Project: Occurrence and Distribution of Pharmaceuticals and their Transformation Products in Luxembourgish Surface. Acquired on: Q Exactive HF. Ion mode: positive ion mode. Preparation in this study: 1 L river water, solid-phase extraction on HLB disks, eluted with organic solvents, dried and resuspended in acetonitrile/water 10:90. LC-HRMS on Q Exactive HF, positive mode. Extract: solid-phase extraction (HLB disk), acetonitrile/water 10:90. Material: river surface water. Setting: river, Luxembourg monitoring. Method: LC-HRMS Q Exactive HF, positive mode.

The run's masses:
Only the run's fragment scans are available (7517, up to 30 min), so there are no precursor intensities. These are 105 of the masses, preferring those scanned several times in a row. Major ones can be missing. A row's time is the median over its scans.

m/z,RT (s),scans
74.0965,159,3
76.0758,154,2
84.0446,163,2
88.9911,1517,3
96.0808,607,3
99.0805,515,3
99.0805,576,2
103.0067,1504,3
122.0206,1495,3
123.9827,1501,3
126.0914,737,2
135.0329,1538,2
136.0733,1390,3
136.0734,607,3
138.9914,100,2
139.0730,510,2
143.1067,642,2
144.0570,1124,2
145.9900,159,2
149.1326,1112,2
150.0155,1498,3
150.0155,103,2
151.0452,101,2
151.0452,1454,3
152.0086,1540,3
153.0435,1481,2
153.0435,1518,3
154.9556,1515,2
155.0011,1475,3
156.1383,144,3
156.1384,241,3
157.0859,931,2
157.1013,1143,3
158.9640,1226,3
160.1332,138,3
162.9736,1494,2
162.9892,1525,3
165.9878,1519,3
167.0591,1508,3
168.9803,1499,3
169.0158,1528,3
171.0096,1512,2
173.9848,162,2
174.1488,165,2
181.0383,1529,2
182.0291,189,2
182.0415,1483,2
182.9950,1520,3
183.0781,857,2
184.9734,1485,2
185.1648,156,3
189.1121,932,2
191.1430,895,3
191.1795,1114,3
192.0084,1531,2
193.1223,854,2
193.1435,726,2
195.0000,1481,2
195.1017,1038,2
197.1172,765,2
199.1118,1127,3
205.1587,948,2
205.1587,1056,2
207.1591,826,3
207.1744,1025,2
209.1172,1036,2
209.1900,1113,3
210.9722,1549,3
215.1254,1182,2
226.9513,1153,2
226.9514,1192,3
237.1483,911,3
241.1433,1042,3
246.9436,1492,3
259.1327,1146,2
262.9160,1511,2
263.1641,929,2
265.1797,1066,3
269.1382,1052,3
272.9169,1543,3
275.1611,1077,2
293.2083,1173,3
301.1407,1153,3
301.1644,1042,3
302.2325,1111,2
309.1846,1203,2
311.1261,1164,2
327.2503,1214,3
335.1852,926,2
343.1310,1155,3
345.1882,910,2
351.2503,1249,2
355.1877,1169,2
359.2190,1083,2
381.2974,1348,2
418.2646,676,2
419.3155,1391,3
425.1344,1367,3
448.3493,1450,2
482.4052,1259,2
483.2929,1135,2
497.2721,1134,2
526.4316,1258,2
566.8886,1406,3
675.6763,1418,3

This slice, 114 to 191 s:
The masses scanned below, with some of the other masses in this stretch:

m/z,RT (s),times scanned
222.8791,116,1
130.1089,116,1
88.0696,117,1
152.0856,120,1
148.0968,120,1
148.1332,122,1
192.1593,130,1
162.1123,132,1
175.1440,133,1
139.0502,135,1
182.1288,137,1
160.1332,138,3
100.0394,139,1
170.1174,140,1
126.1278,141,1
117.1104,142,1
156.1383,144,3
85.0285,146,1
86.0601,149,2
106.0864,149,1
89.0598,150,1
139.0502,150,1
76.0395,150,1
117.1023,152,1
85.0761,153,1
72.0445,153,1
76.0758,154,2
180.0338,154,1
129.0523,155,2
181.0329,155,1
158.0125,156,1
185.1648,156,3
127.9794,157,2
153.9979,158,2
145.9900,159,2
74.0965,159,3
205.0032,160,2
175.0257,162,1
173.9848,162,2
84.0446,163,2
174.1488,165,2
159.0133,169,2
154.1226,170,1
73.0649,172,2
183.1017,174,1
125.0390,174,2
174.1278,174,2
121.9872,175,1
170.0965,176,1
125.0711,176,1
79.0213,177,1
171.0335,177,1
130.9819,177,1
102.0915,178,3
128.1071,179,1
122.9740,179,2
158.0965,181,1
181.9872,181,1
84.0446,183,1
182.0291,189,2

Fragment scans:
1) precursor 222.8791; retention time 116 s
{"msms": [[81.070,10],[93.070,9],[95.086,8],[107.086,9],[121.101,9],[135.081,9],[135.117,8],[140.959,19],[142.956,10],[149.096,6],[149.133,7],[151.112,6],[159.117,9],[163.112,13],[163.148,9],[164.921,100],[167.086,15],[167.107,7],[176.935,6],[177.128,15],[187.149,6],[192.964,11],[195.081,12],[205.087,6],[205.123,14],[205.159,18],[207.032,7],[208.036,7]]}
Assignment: Ion formula probably C5HBrClO3+. Some main peaks are unassigned, so the spectrum may be mixed.

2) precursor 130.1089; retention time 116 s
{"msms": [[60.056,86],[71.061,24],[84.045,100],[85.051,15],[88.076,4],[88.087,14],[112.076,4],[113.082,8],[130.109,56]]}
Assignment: Ion C4H12N5+, likely [M+H]+ of C4H11N5; structure open. Estimated probability 0.99. Likely class: Organonitrogen compounds.
Peak formulas, by exact mass:
  m/z 130.109 C4H12N5+ precursor
  m/z 113.082 C4H9N4+
  m/z 88.087 C3H10N3+
  m/z 71.061 C3H7N2+

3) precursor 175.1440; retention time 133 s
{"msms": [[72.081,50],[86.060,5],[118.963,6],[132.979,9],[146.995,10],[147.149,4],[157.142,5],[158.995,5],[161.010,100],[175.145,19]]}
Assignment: Ion formula probably C8H19N2O2+. Some main peaks are unassigned, so the spectrum may be mixed.

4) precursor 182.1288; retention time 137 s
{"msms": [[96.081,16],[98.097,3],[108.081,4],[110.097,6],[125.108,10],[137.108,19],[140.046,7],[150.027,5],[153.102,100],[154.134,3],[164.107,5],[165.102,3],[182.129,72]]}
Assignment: Ion C9H16N3O+, likely [M+H]+ of C9H15N3O; structure open. Estimated probability 0.84.
Peak formulas, by exact mass:
  m/z 182.129 C9H16N3O+ precursor
  m/z 153.102 C8H13N2O+
  m/z 137.108 C8H13N2+
  m/z 125.108 C7H13N2+
  m/z 110.097 C7H12N+
  m/z 96.081 C6H10N+

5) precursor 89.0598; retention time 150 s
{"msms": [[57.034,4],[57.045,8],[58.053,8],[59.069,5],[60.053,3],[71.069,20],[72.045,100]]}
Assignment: Ion formula probably C4H9O2+. Some main peaks are unassigned, so the spectrum may be mixed.

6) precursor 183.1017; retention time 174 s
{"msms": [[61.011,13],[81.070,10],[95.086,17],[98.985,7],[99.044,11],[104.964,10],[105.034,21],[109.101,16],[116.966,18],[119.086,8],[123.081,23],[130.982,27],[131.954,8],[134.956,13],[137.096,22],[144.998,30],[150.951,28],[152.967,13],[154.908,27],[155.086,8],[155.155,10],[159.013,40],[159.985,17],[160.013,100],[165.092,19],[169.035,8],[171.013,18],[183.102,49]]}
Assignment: Ion C10H15O3+, likely [M+H]+ of C10H14O3; structure open.

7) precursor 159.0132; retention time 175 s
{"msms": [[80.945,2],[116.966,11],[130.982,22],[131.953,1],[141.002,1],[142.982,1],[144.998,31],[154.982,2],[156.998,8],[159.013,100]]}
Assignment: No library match. Formula: undetermined. Precursor loses C2H4 to 130.982, C3H6 to 116.966.

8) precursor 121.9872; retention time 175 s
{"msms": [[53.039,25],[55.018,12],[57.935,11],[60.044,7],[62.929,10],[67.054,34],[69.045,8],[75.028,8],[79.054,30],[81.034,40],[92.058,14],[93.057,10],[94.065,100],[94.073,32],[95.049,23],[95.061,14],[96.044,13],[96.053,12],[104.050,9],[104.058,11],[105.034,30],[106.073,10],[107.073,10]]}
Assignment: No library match. Formula: undetermined.

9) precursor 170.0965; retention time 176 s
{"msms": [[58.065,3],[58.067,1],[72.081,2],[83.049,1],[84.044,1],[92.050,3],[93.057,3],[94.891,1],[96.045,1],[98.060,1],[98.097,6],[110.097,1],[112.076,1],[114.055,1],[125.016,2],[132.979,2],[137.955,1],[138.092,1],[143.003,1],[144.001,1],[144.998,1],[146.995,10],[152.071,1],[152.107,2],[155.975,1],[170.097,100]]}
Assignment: Composition C12H12N+; not identified further.

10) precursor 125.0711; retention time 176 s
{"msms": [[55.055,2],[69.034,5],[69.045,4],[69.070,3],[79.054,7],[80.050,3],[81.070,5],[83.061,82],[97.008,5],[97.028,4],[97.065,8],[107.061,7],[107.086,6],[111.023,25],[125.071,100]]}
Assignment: Ion C6H9N2O+, likely [M+H]+ of C6H8N2O; structure open. Estimated probability 0.89.
Peak formulas, by exact mass:
  m/z 125.071 C6H9N2O+ precursor
  m/z 107.061 C6H7N2+
  m/z 83.061 C4H7N2+
  m/z 80.050 C5H6N+
  m/z 69.045 C3H5N2+
  m/z 69.034 C4H5O+
Chance of each structure for C6H8N2O [M+H]+:
  1-(1-methylimidazol-2-yl)ethanone, CC(=O)c1nccn1C, p=0.06
  1-(1,4-dihydropyrazin-2-yl)ethanone, CC(=O)C1=CNC=CN1, p=0.03
  1-(4-methyl-4H-pyrazol-3-yl)ethanone, CC(=O)C1=NN=CC1C, p=0.03
  none of these, p=0.88

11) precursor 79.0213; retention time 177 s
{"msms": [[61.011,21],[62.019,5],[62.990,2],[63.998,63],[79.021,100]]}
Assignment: Dimethyl sulfoxide, C[S+](C)[O-]; C2H6OS, [M+H]+. No standard was run. Estimated probability 0.90.
Peak formulas, by exact mass:
  m/z 79.021 C2H7OS+ precursor
  m/z 61.011 C2H5S+
Chance of each structure for C2H6OS [M+H]+:
  Dimethyl sulfoxide, C[S+](C)[O-], p=0.90
  none of these, p=0.10

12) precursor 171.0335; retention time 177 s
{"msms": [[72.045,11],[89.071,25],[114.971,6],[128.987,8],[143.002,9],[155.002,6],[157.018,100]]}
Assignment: Reads as calcium adduct ion (CaC7H10NNa+). Estimated probability 0.72.

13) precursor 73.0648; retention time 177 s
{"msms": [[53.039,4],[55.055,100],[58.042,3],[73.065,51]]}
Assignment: Ion C4H9O+, likely [M+H]+ of C4H8O; structure open. Estimated probability 0.95. Likely class: Organooxygen compounds.
Peak formulas, by exact mass:
  m/z 73.065 C4H9O+ precursor
  m/z 55.055 C4H7+
Chance of each structure for C4H8O [M+H]+:
  Butanone, CCC(C)=O, p=0.47
  2-methylpropanal, CC(C)C=O, p=0.11
  none of these, p=0.42

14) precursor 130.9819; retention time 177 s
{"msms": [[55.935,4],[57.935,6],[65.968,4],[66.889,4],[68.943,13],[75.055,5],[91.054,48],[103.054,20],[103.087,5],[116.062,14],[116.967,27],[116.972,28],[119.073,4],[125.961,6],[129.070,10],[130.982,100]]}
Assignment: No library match. Formula: undetermined.

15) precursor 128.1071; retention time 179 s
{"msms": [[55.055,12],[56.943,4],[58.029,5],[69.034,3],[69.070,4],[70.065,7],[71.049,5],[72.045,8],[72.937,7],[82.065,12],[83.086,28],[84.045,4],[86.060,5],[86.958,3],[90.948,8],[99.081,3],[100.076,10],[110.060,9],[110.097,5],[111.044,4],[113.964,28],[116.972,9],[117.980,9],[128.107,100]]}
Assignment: Ion C7H14NO+, likely [M+H]+ of C7H13NO; structure open. Estimated probability 0.77.
Peak formulas, by exact mass:
  m/z 128.107 C7H14NO+ precursor
  m/z 110.097 C7H12N+
  m/z 100.076 C5H10NO+
  m/z 99.081 C6H11O+
  m/z 86.060 C4H8NO+
  m/z 84.045 C4H6NO+
  m/z 83.086 C6H11+
  m/z 82.065 C5H8N+
  m/z 72.045 C3H6NO+
  m/z 71.049 C4H7O+
  m/z 70.065 C4H8N+
  m/z 69.070 C5H9+
  m/z 69.034 C4H5O+
  m/z 58.029 C2H4NO+
  m/z 55.055 C4H7+

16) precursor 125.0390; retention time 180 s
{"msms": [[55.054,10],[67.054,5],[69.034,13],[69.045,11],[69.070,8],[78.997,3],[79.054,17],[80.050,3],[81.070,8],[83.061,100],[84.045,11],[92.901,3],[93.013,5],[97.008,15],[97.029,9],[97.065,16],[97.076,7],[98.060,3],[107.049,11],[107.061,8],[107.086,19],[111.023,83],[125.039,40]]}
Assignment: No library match. Formula: undetermined. Precursor loses C2H4 to 97.008.

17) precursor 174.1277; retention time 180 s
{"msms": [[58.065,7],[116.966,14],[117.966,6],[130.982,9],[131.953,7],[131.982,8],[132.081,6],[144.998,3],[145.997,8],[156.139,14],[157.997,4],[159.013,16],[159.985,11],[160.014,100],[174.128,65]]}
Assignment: Ion formula probably C12H16N+. Another ion of the same compound would help confirm this. Some main peaks are unassigned, so the spectrum may be mixed.

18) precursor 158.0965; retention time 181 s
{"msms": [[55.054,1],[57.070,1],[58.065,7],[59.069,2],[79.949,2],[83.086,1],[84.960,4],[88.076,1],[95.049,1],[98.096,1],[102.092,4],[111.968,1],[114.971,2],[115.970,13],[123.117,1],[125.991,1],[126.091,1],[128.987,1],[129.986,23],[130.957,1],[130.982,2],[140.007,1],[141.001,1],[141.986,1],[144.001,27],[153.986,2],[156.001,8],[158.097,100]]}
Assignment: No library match. Formula: undetermined.

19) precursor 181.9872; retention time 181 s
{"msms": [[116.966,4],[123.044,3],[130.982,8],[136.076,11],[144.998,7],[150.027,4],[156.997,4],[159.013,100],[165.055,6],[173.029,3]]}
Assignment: Likely inorganic or metal-containing ion. A better scan would help confirm this. Estimated probability 0.78.

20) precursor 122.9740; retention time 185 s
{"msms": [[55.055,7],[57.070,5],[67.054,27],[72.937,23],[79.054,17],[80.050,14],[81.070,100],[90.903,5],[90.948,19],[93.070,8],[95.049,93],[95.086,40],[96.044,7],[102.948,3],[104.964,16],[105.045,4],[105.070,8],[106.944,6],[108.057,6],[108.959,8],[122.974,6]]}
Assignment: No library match. Formula: undetermined. Precursor loses H2O to 104.964, CH4O to 90.948.

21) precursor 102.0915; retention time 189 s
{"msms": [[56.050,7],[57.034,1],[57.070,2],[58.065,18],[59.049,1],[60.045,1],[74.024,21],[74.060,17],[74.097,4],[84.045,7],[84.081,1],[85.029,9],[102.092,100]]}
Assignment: Composition C5H12NO+; not identified further. Estimated probability 1.00.
Peak formulas, by exact mass:
  m/z 102.092 C5H12NO+ precursor
  m/z 84.081 C5H10N+
  m/z 74.097 C4H12N+
  m/z 74.060 C3H8NO+
  m/z 58.065 C3H8N+
  m/z 57.070 C4H9+
  m/z 57.034 C3H5O+
  m/z 56.050 C3H6N+

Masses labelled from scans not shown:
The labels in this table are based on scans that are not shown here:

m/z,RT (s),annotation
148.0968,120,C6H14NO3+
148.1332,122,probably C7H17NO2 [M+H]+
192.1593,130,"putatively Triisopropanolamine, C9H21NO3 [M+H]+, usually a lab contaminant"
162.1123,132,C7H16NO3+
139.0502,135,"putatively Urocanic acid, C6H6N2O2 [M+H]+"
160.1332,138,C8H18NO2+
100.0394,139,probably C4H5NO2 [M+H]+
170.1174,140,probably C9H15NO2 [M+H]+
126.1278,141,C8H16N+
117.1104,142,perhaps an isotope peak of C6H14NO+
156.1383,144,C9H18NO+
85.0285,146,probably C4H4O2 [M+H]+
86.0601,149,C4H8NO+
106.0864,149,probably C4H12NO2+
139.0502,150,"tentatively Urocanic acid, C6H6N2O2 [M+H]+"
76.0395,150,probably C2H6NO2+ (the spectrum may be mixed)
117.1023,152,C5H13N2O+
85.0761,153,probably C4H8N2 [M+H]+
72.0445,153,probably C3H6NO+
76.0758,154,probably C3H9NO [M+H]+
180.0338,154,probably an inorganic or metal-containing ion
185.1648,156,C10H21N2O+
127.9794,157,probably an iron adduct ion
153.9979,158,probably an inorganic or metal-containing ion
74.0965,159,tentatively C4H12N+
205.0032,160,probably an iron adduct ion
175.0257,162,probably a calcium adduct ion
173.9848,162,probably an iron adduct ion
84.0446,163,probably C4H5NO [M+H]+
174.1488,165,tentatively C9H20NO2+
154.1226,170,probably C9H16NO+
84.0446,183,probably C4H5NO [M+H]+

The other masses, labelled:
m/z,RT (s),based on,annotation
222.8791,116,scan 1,tentatively C5HBrClO3+ (the spectrum may be mixed)
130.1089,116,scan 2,probably C4H11N5 [M+H]+
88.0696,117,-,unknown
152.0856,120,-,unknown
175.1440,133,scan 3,tentatively C8H19N2O2+ (the spectrum may be mixed)
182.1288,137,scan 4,probably C9H15N3O [M+H]+
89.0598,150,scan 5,tentatively C4H9O2+ (the spectrum may be mixed)
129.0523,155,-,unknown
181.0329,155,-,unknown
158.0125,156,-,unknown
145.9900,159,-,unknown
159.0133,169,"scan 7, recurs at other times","unknown (perhaps background, or a peak's tail)"
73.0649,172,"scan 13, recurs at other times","probably C4H8O [M+H]+ (perhaps background, or a peak's tail)"
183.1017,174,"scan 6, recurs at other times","probably C10H14O3 [M+H]+ (perhaps background, or a peak's tail)"
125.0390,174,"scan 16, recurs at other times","unknown (perhaps background, or a peak's tail)"
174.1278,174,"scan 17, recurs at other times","tentatively C12H16N+ (the spectrum may be mixed) (perhaps background, or a peak's tail)"
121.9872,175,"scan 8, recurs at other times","unknown (perhaps background, or a peak's tail)"
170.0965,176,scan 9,probably C12H12N+
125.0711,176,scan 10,probably C6H8N2O [M+H]+
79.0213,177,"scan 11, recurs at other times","Dimethyl sulfoxide, C2H6OS [M+H]+, usually a lab contaminant (perhaps background, or a peak's tail)"
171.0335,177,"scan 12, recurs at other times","probably a calcium adduct ion (perhaps background, or a peak's tail)"
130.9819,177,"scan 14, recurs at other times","unknown (perhaps background, or a peak's tail)"
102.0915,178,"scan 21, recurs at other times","C5H12NO+ (perhaps background, or a peak's tail)"
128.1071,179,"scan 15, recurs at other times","probably C7H13NO [M+H]+ (perhaps background, or a peak's tail)"
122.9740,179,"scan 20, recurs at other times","unknown (perhaps background, or a peak's tail)"
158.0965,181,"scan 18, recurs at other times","unknown (perhaps background, or a peak's tail)"
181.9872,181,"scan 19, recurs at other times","probably an inorganic or metal-containing ion (perhaps background, or a peak's tail)"
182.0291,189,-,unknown